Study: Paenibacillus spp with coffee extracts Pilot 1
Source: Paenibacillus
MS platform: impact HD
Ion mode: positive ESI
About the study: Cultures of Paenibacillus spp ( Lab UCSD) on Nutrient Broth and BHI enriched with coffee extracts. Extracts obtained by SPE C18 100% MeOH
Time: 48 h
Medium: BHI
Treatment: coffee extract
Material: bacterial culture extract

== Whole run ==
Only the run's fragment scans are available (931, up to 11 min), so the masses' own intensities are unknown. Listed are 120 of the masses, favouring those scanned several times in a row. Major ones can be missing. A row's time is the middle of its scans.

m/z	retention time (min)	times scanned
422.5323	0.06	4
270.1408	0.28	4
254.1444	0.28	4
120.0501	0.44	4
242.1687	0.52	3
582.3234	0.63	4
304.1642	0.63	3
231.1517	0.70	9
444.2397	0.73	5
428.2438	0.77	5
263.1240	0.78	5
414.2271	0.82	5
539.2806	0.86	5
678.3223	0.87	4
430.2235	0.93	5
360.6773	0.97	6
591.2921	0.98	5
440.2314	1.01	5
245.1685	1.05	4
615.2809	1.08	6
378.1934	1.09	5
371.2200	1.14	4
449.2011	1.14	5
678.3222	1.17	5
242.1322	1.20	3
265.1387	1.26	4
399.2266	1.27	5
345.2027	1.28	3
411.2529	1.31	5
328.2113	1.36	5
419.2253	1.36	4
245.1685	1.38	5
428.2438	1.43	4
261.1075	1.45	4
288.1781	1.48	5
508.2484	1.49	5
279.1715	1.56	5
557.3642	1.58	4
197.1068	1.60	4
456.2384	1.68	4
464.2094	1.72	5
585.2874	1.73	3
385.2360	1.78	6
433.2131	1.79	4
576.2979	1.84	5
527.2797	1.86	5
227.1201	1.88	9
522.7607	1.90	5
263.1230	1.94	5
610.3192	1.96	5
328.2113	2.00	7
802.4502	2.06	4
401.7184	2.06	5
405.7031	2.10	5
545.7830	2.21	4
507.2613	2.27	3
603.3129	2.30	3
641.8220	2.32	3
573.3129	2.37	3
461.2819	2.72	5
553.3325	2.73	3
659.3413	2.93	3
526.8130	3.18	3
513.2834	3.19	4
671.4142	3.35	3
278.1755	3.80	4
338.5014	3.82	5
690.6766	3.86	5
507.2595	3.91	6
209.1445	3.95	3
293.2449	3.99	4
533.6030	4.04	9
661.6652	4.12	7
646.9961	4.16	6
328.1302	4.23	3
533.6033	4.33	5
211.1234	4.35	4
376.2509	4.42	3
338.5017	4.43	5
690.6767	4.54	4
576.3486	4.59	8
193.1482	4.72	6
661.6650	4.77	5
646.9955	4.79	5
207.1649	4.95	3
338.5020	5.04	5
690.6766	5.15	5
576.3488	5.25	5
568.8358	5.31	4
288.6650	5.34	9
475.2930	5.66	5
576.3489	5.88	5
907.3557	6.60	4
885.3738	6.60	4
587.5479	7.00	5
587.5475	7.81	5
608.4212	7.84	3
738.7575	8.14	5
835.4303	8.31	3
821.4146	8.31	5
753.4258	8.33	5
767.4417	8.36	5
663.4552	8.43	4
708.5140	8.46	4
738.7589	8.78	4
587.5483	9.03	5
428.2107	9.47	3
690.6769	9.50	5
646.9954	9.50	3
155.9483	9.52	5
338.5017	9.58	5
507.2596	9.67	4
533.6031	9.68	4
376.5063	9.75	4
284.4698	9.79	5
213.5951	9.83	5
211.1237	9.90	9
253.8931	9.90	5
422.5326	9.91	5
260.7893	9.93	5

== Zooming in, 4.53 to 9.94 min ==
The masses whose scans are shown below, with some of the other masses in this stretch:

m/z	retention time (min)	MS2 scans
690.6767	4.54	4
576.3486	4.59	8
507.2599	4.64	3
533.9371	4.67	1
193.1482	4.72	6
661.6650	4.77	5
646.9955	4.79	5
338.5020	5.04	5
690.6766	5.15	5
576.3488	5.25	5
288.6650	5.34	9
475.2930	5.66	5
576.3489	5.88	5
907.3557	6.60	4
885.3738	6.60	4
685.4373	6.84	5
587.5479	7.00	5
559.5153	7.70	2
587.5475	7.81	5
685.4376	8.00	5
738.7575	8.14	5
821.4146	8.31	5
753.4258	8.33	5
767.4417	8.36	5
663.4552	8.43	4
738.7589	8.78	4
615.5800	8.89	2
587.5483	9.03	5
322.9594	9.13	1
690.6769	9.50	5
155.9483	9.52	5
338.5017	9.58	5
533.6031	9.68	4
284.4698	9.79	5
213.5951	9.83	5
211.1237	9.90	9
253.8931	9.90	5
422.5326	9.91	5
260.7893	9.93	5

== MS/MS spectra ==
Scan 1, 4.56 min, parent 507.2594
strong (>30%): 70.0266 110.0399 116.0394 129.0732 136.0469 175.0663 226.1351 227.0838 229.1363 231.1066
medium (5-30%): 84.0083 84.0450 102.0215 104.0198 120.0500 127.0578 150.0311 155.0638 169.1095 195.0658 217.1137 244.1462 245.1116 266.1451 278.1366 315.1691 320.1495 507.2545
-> Small ions: 84.0450 C4H6NO+, 84.0083 C3H2NO2+.

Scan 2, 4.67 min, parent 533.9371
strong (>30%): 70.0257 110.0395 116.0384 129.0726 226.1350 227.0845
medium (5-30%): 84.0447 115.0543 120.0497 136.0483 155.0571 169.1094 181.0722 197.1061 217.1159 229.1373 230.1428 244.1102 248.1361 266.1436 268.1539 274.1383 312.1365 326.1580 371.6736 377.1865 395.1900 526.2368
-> Small ions: 115.0543 C9H7+, 84.0447 C4H6NO+.

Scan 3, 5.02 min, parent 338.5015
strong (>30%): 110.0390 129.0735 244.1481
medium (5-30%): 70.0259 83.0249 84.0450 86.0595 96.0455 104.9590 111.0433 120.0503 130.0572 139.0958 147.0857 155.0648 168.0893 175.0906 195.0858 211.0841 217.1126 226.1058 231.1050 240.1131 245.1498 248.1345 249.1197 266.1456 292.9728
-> Small ions: 86.0595 C4H8NO+, 84.0450 C4H6NO+.

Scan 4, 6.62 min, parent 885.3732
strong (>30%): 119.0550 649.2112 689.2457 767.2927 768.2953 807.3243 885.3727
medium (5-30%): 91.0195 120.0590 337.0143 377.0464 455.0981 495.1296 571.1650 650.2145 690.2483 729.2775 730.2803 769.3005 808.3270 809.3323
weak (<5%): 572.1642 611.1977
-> Ion formula probably C42H61O20+. This ion alone may not settle the call.
Fragment ions:
- 455.0981 = C23H19O10+
- 571.1650 = C25H31O15+
- 611.1977 = C28H35O15+
- 649.2112 = C31H37O15+
- 729.2775 = C30H49O20+
- 767.2927 = C40H47O15+
- 807.3243 = C36H55O20+ (C6H6 lost)
- 885.3727 = C42H61O20+ (precursor)

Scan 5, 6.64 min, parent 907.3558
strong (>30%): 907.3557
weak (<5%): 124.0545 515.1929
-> Ion formula probably C42H60NaO20+. A better scan would help confirm this.

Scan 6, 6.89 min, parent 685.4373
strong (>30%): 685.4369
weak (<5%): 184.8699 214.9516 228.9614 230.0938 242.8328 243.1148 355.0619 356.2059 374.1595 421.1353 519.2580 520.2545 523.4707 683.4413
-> Ion formula probably C42H63NaO4P+. This ion alone may not settle the call.

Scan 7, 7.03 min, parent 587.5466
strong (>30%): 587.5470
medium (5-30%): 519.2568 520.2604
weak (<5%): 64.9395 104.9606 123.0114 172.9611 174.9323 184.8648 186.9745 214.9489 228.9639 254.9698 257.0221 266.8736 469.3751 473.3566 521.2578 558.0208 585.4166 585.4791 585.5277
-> Likely inorganic or metal-containing ion. A better scan would help confirm this.

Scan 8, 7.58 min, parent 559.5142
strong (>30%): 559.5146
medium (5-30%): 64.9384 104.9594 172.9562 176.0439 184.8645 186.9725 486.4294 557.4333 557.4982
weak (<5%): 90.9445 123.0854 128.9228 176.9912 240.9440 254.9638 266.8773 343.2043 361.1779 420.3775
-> Likely inorganic or metal-containing ion. A better scan would help confirm this.

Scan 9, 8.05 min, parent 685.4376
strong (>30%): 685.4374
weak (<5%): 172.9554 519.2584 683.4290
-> Ion formula probably C42H63NaO4P+. This ion alone may not settle the call.

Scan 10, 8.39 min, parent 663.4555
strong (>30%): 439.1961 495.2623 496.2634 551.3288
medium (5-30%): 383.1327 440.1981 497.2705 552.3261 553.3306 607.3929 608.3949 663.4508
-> Ion formula probably C42H64O4P+. The call may need more than this one scan.

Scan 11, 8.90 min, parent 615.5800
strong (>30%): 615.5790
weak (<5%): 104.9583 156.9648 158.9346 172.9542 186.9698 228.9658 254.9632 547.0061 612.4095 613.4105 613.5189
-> Likely inorganic or metal-containing ion.

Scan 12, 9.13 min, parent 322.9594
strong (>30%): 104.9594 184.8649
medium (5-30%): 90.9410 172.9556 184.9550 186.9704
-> Likely inorganic or metal-containing ion.

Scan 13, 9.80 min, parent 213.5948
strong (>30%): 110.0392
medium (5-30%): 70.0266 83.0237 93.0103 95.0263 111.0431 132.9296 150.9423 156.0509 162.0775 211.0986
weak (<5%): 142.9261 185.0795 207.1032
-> Unassigned.

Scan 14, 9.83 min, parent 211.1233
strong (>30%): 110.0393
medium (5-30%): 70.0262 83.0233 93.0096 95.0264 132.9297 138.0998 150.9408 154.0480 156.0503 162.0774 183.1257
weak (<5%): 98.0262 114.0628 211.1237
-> No annotation.

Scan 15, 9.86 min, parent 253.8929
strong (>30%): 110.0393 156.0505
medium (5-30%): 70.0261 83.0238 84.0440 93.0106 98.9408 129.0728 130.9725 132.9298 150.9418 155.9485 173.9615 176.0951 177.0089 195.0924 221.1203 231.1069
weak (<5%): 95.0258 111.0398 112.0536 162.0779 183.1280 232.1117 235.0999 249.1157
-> No confident match or formula.

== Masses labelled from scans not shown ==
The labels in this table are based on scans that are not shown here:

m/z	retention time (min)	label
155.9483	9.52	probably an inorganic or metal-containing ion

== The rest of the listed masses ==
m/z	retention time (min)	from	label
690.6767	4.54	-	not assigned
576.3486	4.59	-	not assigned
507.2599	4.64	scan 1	not assigned
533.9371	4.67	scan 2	not assigned
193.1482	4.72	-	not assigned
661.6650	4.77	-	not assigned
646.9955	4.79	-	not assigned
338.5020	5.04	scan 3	not assigned
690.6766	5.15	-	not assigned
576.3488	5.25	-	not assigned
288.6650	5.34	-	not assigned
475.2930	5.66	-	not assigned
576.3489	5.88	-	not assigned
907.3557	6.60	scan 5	tentatively C42H60NaO20+
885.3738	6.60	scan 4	tentatively C42H61O20+
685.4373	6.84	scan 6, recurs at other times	tentatively C42H63NaO4P+ (perhaps background, or a peak's tail)
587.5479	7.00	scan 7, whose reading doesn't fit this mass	not assigned
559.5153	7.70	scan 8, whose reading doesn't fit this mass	not assigned
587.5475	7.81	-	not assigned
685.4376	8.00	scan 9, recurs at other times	tentatively C42H63NaO4P+ (perhaps background, or a peak's tail)
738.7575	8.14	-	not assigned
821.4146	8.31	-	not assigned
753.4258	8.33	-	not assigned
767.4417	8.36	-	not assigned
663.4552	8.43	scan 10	tentatively C42H64O4P+
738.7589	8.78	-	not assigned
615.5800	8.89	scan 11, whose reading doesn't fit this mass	not assigned
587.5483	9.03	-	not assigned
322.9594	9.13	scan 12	probably an inorganic or metal-containing ion
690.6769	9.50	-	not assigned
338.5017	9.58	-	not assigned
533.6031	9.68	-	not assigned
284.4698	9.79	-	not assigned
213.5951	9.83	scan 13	not assigned
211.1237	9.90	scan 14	not assigned
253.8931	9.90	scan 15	not assigned
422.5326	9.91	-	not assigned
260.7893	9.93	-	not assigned